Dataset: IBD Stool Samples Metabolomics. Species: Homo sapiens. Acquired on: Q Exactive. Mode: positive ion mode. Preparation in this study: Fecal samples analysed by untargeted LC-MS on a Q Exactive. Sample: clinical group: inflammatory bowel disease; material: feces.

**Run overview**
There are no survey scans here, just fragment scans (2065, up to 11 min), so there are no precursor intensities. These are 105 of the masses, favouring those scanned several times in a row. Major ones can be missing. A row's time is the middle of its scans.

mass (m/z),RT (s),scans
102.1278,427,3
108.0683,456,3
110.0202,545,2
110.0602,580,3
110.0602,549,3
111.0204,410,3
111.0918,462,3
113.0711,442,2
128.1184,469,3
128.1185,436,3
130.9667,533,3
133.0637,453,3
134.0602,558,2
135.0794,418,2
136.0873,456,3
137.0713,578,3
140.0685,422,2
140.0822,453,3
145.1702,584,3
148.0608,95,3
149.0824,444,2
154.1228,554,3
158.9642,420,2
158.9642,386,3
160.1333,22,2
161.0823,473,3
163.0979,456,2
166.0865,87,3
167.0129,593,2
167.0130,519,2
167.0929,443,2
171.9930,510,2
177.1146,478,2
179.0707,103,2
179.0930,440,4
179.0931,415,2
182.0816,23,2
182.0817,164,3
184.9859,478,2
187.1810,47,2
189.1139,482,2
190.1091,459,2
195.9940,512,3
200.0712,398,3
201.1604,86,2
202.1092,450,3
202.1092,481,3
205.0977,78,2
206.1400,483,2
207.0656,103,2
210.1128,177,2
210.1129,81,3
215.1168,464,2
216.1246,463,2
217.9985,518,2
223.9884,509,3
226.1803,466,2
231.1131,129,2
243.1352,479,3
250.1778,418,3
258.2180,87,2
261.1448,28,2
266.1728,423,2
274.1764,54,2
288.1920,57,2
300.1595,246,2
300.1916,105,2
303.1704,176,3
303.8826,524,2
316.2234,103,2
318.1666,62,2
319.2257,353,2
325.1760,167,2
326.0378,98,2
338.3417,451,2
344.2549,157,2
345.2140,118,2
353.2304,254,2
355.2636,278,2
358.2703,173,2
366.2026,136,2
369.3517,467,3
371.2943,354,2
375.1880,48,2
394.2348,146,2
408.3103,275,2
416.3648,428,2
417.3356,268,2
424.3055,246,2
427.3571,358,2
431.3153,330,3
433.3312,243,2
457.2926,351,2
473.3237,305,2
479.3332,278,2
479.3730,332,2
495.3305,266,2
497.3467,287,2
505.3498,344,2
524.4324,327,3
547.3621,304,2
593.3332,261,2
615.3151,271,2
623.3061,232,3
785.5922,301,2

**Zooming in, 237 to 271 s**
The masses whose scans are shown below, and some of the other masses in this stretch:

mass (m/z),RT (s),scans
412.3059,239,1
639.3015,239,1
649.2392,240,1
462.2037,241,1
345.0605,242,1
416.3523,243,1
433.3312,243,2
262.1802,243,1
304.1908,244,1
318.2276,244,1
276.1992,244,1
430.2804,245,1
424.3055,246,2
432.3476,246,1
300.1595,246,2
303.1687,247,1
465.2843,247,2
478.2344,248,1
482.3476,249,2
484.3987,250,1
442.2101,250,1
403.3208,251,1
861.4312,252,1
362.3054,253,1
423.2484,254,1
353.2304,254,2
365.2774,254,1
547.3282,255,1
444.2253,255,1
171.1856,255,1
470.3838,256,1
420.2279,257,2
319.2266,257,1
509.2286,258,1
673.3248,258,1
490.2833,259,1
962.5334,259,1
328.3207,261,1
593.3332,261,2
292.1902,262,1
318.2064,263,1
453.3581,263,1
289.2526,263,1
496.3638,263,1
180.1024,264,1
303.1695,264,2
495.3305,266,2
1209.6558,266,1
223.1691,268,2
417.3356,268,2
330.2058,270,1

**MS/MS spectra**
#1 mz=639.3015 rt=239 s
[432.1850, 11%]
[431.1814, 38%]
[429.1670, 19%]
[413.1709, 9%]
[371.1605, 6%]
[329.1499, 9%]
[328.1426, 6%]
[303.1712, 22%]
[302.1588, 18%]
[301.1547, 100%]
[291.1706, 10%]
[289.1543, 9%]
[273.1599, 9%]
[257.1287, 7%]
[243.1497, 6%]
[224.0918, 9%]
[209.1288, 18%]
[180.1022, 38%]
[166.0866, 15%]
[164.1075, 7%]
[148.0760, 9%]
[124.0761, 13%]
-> Low-mass fragments fit 164.1075 C10H14NO+, 124.0761 C7H10NO+.

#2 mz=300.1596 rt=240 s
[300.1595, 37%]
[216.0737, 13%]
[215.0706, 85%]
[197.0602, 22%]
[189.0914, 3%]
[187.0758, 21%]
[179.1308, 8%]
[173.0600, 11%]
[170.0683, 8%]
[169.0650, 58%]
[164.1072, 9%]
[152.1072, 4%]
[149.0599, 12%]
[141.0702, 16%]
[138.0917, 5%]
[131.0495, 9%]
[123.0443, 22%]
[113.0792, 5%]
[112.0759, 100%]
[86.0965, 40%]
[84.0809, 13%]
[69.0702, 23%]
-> [M+H]+ of C18H21NO3; best candidate, uncertain: O=C(C=CC=CC=Cc1ccc(O)c(O)c1)N1CCCCC1.
Annotated peaks:
m/z 69.0702 C5H9+
m/z 84.0809 C5H10N+
m/z 86.0965 C5H12N+
m/z 112.0759 C6H10NO+
m/z 123.0443 C7H7O2+
m/z 131.0495 C9H7O+
m/z 138.0917 C8H12NO+
m/z 141.0702 C11H9+
m/z 149.0599 C9H9O2+
m/z 164.1072 C10H14NO+
m/z 169.0650 C12H9O+
m/z 173.0600 C11H9O2+
m/z 187.0758 C12H11O2+
m/z 197.0602 C13H9O2+
m/z 215.0706 C13H11O3+ loss of C5H11N
m/z 300.1595 precursor
Candidates for C18H21NO3 [M+H]+, with the chance of each:
O=C(C=CC=CC=Cc1ccc(O)c(O)c1)N1CCCCC1 0.56
none of these 0.44

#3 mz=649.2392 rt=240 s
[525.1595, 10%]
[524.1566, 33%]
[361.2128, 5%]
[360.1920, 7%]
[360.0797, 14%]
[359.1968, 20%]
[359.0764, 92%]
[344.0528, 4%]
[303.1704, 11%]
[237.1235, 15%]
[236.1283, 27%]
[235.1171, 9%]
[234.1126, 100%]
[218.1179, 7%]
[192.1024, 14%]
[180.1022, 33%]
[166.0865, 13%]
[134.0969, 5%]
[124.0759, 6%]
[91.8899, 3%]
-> Low-mass fragments fit 124.0759 C7H10NO+. Tentative formulas, best first: C26H41N4O13S+, score 0.13.

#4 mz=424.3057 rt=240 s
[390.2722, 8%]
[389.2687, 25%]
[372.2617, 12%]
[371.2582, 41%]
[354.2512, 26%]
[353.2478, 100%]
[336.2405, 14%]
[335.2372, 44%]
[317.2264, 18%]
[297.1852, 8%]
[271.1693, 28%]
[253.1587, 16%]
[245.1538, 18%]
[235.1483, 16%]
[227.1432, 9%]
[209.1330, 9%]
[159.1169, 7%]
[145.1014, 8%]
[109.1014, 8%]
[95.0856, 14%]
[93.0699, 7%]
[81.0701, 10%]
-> [M+NH4]+ of C24H38O5; best candidate, uncertain: 7-Ketodeoxycholic acid, CC(CCC(=O)O)C1CCC2C3C(=O)CC4CC(O)CCC4(C)C3CC(O)C12C.
Annotated peaks:
m/z 81.0701 C6H9+
m/z 93.0699 C7H9+
m/z 95.0856 C7H11+
m/z 109.1014 C8H13+
m/z 145.1014 C11H13+
m/z 159.1169 C12H15+
m/z 209.1330 C16H17+
m/z 227.1432 C16H19O+
m/z 335.2372 C24H31O+
m/z 353.2478 C24H33O2+
m/z 371.2582 C24H35O3+ loss of 2 H2O + NH3
m/z 389.2687 C24H37O4+ loss of H2O + NH3
Candidates for C24H38O5 [M+NH4]+, with the chance of each:
7-Ketodeoxycholic acid, CC(CCC(=O)O)C1CCC2C3C(=O)CC4CC(O)CCC4(C)C3CC(O)C12C 0.66
none of these 0.34

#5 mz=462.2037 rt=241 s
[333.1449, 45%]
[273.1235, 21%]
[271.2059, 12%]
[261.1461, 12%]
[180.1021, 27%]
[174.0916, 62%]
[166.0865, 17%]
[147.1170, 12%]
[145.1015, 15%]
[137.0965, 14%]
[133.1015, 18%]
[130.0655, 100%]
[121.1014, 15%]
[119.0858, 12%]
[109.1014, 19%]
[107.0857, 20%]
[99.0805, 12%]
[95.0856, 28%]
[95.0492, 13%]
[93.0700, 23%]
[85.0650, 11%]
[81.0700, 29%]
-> Composition C26H28N3O5+; not identified further. A better scan would help confirm this.
Annotated peaks:
m/z 81.0700 C6H9+
m/z 85.0650 C5H9O+
m/z 93.0700 C7H9+
m/z 95.0492 C6H7O+
m/z 95.0856 C7H11+
m/z 99.0805 C6H11O+
m/z 107.0857 C8H11+
m/z 109.1014 C8H13+
m/z 119.0858 C9H11+
m/z 121.1014 C9H13+
m/z 130.0655 C9H8N+
m/z 133.1015 C10H13+
m/z 137.0965 C9H13O+
m/z 145.1015 C11H13+
m/z 147.1170 C11H15+
m/z 166.0865 C9H12NO2+
m/z 174.0916 C11H12NO+
m/z 180.1021 C10H14NO2+
m/z 273.1235 C15H17N2O3+
m/z 333.1449 C17H21N2O5+

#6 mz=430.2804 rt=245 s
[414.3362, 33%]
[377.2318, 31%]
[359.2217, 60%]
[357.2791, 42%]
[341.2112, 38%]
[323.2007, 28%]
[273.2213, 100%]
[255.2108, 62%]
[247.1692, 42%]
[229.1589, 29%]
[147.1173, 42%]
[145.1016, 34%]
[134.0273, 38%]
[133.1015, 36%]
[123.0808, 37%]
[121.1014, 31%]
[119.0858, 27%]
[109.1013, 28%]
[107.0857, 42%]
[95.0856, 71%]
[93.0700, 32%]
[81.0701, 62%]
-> Likely formula C22H36O7 ([M+NH4]+, ion C22H40NO7+).
Annotated peaks:
m/z 81.0701 C6H9+
m/z 93.0700 C7H9+
m/z 95.0856 C7H11+
m/z 107.0857 C8H11+
m/z 109.1013 C8H13+
m/z 119.0858 C9H11+
m/z 121.1014 C9H13+
m/z 123.0808 C8H11O+
m/z 133.1015 C10H13+
m/z 145.1016 C11H13+
m/z 147.1173 C11H15+
m/z 229.1589 C16H21O+
m/z 255.2108 C19H27+
m/z 273.2213 C19H29O+
m/z 341.2112 C22H29O3+
m/z 359.2217 C22H31O4+
m/z 377.2318 C22H33O5+ loss of 2 H2O + NH3

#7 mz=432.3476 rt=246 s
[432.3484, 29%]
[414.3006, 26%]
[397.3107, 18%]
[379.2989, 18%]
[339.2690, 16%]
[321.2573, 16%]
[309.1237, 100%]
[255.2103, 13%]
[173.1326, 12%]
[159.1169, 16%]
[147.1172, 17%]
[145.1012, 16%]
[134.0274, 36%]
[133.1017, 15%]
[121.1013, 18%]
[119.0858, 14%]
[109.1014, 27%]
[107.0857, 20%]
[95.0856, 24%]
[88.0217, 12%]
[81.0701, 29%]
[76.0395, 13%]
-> Tentative composition C27H46NO3+.
Annotated peaks:
m/z 76.0395 C2H6NO2+
m/z 81.0701 C6H9+
m/z 95.0856 C7H11+
m/z 107.0857 C8H11+
m/z 109.1014 C8H13+
m/z 119.0858 C9H11+
m/z 121.1013 C9H13+
m/z 133.1017 C10H13+
m/z 145.1012 C11H13+
m/z 147.1172 C11H15+
m/z 159.1169 C12H15+
m/z 173.1326 C13H17+
m/z 255.2103 C19H27+
m/z 321.2573 C24H33+
m/z 339.2690 C24H35O+
m/z 397.3107 C27H41O2+ loss of H2O + NH3
m/z 432.3484 precursor

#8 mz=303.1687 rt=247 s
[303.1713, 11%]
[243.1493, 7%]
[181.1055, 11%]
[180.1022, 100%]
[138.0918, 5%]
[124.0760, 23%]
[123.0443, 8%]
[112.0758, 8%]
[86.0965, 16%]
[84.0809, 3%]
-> Low-mass fragments fit 124.0760 C7H10NO+, 123.0443 C7H7O2+, 112.0758 C6H10NO+, 86.0965 C5H12N+.

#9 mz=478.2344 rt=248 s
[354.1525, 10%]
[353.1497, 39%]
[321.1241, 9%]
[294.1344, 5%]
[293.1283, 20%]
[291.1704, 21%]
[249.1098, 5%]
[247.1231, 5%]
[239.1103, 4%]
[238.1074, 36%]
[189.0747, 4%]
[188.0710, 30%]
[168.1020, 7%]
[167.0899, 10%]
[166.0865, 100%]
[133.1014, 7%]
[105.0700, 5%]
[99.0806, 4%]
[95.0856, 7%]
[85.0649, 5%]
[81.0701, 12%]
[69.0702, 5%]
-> Low-mass fragments fit 133.1014 C10H13+, 95.0856 C7H11+, 85.0649 C5H9O+, 81.0701 C6H9+. Tentative formulas, best first: C27H32N3O5+, score 0.33.

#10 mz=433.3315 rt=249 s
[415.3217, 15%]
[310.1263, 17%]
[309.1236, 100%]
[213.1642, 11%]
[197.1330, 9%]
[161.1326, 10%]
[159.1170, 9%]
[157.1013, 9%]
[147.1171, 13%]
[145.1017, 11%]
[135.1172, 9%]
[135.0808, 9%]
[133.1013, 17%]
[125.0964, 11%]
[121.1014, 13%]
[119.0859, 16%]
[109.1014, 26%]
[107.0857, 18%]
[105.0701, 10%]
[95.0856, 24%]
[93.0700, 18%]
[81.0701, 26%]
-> Composition C27H45O4+; not identified further.
Annotated peaks:
m/z 81.0701 C6H9+
m/z 93.0700 C7H9+
m/z 95.0856 C7H11+
m/z 105.0701 C8H9+
m/z 107.0857 C8H11+
m/z 109.1014 C8H13+
m/z 119.0859 C9H11+
m/z 121.1014 C9H13+
m/z 125.0964 C8H13O+
m/z 133.1013 C10H13+
m/z 135.0808 C9H11O+
m/z 135.1172 C10H15+
m/z 145.1017 C11H13+
m/z 147.1171 C11H15+
m/z 157.1013 C12H13+
m/z 159.1170 C12H15+
m/z 161.1326 C12H17+
m/z 197.1330 C15H17+
m/z 213.1642 C16H21+
m/z 415.3217 C27H43O3+ loss of H2O

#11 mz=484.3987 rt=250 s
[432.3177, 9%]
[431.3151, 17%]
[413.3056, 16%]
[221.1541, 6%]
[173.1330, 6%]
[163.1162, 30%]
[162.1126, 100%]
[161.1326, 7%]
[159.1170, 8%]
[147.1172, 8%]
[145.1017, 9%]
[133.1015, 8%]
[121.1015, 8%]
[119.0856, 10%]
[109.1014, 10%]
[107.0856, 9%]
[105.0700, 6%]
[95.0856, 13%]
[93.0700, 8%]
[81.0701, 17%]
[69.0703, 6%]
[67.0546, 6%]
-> Low-mass fragments fit 173.1330 C13H17+, 162.1126 C7H16NO3+, 161.1326 C12H17+, 159.1170 C12H15+, 147.1172 C11H15+, 145.1017 C11H13+, 133.1015 C10H13+, 121.1015 C9H13+, 119.0856 C9H11+, 109.1014 C8H13+, 107.0856 C8H11+, 105.0700 C8H9+, 95.0856 C7H11+, 93.0700 C7H9+, 81.0701 C6H9+, 69.0703 C5H9+, 67.0546 C5H7+.

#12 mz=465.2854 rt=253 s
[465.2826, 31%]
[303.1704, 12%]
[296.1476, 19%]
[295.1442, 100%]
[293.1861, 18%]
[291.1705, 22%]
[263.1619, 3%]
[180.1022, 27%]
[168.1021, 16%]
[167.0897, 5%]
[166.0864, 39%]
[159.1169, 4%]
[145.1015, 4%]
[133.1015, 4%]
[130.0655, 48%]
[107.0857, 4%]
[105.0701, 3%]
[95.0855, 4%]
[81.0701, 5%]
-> Low-mass fragments fit 130.0655 C9H8N+, 81.0701 C6H9+.

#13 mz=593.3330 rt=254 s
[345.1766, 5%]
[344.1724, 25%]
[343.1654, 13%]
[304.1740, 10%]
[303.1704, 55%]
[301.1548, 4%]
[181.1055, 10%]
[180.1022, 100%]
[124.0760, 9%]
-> [M+H]+ of C33H44N4O6; best candidate, uncertain: Urobilinogen, CCC1=C(C)C(Cc2[nH]c(Cc3[nH]c(CC4NC(=O)C(C)=C4CC)c(C)c3CCC(=O)O)c(CCC(=O)O)c2C)NC1=O.
Annotated peaks:
m/z 124.0760 C7H10NO+
m/z 180.1022 C10H14NO2+
m/z 301.1548 C17H21N2O3+
m/z 303.1704 C17H23N2O3+
m/z 343.1654 C19H23N2O4+
Candidates for C33H44N4O6 [M+H]+, with the chance of each:
Urobilinogen, CCC1=C(C)C(Cc2[nH]c(Cc3[nH]c(CC4NC(=O)C(C)=C4CC)c(C)c3CCC(=O)O)c(CCC(=O)O)c2C)NC1=O 0.65
CCC1=C(C)C(Cc2[nH]c(Cc3[nH]c(CC4NC(=O)C(CC)=C4C)c(C)c3CCC(=O)O)c(CCC(=O)O)c2C)NC1=O 0.06
none of these 0.29

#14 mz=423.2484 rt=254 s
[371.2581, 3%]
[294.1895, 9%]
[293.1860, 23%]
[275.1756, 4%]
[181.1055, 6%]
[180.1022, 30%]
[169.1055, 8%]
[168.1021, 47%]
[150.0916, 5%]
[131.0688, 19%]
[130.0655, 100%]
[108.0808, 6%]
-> Likely formula C25H31N3O3 ([M+H]+, ion C25H32N3O3+). The selected precursor is its M+1 isotope peak.

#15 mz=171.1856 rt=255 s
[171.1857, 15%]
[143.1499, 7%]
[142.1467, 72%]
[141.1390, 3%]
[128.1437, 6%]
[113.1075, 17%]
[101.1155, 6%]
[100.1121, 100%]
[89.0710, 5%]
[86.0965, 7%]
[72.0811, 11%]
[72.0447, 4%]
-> Likely formula C10H22N2 ([M+H]+, ion C10H23N2+).
Annotated peaks:
m/z 72.0811 C4H10N+ loss of C6H13N
m/z 86.0965 C5H12N+ loss of C5H11N
m/z 100.1121 C6H14N+ loss of C4H9N
m/z 113.1075 C6H13N2+ loss of C4H10
m/z 128.1437 C8H18N+ loss of C2H5N
m/z 171.1857 precursor
Candidates for C10H22N2 [M+H]+, with the chance of each:
N,N,N',N'-tetraethylethene-1,2-diamine, CCN(C=CN(CC)CC)CC 0.17
none of these 0.83

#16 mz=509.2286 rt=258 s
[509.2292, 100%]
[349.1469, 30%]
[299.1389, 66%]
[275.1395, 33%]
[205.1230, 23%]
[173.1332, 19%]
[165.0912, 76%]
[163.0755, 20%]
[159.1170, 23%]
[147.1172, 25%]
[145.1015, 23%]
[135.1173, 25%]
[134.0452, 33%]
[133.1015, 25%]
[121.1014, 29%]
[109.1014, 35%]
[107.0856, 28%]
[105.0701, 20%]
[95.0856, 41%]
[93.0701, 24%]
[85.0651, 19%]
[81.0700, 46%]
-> Tentative formulas, best first: C28H33N2O7+, score 0.71. If C28H33N2O7+: peaks explained: 299.1389 C17H19N2O3+, 275.1395 C15H19N2O3+, 205.1230 C13H17O2+, 173.1332 C13H17+, 165.0912 C10H13O2+, 163.0755 C10H11O2+, 159.1170 C12H15+, 147.1172 C11H15+, 145.1015 C11H13+, 135.1173 C10H15+, 134.0452 C4H8NO4+, 133.1015 C10H13+, 121.1014 C9H13+, 109.1014 C8H13+, 107.0856 C8H11+, 105.0701 C8H9+, 95.0856 C7H11+, 93.0701 C7H9+, 85.0651 C5H9O+, 81.0700 C6H9+.

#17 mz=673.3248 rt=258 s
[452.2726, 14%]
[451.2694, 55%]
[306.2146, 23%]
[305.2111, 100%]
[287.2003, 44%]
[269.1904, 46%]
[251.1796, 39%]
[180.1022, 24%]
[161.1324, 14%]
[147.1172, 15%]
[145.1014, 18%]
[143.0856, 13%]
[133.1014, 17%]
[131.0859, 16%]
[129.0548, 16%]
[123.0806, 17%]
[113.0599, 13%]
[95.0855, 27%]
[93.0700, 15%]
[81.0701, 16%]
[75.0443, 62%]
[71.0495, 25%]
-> Low-mass fragments fit 161.1324 C12H17+, 147.1172 C11H15+, 145.1014 C11H13+, 143.0856 C11H11+, 133.1014 C10H13+, 131.0859 C10H11+, 129.0548 C6H9O3+, 123.0806 C8H11O+, 113.0599 C6H9O2+, 95.0855 C7H11+, 93.0700 C7H9+, 81.0701 C6H9+, 75.0443 C3H7O2+, 71.0495 C4H7O+.

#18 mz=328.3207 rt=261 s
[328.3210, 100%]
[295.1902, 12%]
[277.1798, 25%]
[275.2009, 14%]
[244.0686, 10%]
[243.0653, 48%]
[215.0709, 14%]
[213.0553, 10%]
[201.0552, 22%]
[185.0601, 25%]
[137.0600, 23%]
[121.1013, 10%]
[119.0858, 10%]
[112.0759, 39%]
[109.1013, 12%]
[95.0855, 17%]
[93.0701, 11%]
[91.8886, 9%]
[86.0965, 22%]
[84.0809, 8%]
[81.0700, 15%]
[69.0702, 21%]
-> Composition C20H42NO2+; not identified further. A better scan would help confirm this.

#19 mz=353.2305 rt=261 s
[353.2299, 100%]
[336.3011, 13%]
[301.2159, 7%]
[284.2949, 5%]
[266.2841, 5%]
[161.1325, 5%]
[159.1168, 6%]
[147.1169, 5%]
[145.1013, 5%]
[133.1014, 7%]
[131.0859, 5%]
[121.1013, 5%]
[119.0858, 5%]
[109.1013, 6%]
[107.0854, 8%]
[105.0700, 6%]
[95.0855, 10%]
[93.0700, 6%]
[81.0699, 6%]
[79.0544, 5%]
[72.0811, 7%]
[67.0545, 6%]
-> Tentative composition C18H34NaO5+. A better scan would help confirm this.
Annotated peaks:
m/z 67.0545 C5H7+
m/z 79.0544 C6H7+
m/z 81.0699 C6H9+
m/z 93.0700 C7H9+
m/z 95.0855 C7H11+
m/z 105.0700 C8H9+
m/z 107.0854 C8H11+
m/z 109.1013 C8H13+
m/z 119.0858 C9H11+
m/z 121.1013 C9H13+
m/z 131.0859 C10H11+
m/z 133.1014 C10H13+
m/z 145.1013 C11H13+
m/z 147.1169 C11H15+
m/z 159.1168 C12H15+
m/z 161.1325 C12H17+
m/z 353.2299 precursor

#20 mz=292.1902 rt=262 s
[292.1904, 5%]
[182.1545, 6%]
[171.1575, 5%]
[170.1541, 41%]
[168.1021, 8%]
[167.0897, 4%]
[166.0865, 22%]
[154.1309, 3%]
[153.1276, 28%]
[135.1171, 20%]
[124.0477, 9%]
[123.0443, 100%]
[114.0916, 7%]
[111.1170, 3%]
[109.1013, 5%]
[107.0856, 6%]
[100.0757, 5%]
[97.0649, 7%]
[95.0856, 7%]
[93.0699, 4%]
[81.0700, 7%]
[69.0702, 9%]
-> Likely formula C17H25NO3 ([M+H]+, ion C17H26NO3+). A better scan would help confirm this.
Annotated peaks:
m/z 69.0702 C5H9+
m/z 81.0700 C6H9+
m/z 93.0699 C7H9+
m/z 95.0856 C7H11+
m/z 97.0649 C6H9O+
m/z 100.0757 C5H10NO+
m/z 107.0856 C8H11+
m/z 109.1013 C8H13+
m/z 114.0916 C6H12NO+
m/z 123.0443 C7H7O2+
m/z 135.1171 C10H15+
m/z 153.1276 C10H17O+
m/z 166.0865 C9H12NO2+
m/z 168.1021 C9H14NO2+
m/z 170.1541 C10H20NO+
m/z 182.1545 C11H20NO+
m/z 292.1904 precursor
Candidates for C17H25NO3 [M+H]+, with the chance of each:
N-[(3,4-dihydroxyphenyl)methyl]-8-methylnon-6-enamide, CC(C)C=CCCCCC(=O)NCc1ccc(O)c(O)c1 0.48
none of these 0.52

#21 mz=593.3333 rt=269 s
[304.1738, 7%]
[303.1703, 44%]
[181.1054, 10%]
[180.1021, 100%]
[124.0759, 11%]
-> [M+H]+ of C33H44N4O6; best candidate, uncertain: Urobilinogen, CCC1=C(C)C(Cc2[nH]c(Cc3[nH]c(CC4NC(=O)C(C)=C4CC)c(C)c3CCC(=O)O)c(CCC(=O)O)c2C)NC1=O.
Annotated peaks:
m/z 124.0759 C7H10NO+
m/z 180.1021 C10H14NO2+
m/z 303.1703 C17H23N2O3+
Candidates for C33H44N4O6 [M+H]+, with the chance of each:
Urobilinogen, CCC1=C(C)C(Cc2[nH]c(Cc3[nH]c(CC4NC(=O)C(C)=C4CC)c(C)c3CCC(=O)O)c(CCC(=O)O)c2C)NC1=O 0.65
CCC1=C(C)C(Cc2[nH]c(Cc3[nH]c(CC4NC(=O)C(CC)=C4C)c(C)c3CCC(=O)O)c(CCC(=O)O)c2C)NC1=O 0.06
none of these 0.29

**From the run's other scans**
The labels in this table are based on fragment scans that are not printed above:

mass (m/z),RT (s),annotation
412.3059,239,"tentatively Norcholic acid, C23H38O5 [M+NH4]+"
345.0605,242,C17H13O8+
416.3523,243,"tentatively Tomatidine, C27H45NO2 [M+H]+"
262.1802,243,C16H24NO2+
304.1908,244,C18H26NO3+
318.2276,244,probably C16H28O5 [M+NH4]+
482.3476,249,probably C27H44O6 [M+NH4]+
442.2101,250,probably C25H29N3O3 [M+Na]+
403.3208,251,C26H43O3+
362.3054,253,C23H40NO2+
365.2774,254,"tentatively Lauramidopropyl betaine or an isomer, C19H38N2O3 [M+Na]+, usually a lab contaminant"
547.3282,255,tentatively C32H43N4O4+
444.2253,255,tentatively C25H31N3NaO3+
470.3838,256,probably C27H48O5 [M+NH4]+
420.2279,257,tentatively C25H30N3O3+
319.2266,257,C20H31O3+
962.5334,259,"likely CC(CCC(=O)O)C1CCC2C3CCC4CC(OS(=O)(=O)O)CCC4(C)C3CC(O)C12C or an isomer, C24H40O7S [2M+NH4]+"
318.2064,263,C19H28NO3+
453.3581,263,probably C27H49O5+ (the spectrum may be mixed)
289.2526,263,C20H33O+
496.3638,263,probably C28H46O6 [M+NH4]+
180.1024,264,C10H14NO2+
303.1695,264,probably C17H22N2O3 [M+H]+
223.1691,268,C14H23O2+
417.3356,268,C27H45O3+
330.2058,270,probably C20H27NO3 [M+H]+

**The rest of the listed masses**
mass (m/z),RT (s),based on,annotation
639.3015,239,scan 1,unassigned
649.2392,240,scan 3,unassigned
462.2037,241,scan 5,probably C26H28N3O5+
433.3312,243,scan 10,C27H45O4+
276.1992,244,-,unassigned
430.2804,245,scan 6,probably C22H36O7 [M+NH4]+
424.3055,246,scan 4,"tentatively 7-Ketodeoxycholic acid, C24H38O5 [M+NH4]+"
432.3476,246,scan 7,tentatively C27H46NO3+
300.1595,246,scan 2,"tentatively O=C(C=CC=CC=Cc1ccc(O)c(O)c1)N1CCCCC1, C18H21NO3 [M+H]+"
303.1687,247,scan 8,unassigned
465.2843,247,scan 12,unassigned
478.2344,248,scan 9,unassigned
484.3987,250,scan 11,unassigned
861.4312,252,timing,probably [2M+Na]+ of the molecule that gives 442.2101 (C25H29N3O3)
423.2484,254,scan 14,perhaps an isotope peak of C25H32N3O3+
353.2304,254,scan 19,tentatively C18H34NaO5+
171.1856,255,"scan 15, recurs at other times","probably C10H22N2 [M+H]+ (perhaps background, or a peak's tail)"
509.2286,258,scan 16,unassigned
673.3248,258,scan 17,unassigned
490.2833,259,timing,probably [M+NH4]+ of the molecule that gives 962.5334 (C24H40O7S)
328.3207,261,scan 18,probably C20H42NO2+
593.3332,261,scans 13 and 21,"tentatively Urobilinogen, C33H44N4O6 [M+H]+"
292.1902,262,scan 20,probably C17H25NO3 [M+H]+
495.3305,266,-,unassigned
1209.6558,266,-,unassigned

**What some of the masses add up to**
- At 250 s, 2 masses probably come from one molecule, C25H29N3O3: 442.2101 [M+Na]+ and 861.4312 [2M+Na]+.
- At 259 s, 2 masses probably come from one molecule, likely CC(CCC(=O)O)C1CCC2C3CCC4CC(OS(=O)(=O)O)CCC4(C)C3CC(O)C12C or an isomer (C24H40O7S): 962.5334 [2M+NH4]+ and 490.2833 [M+NH4]+.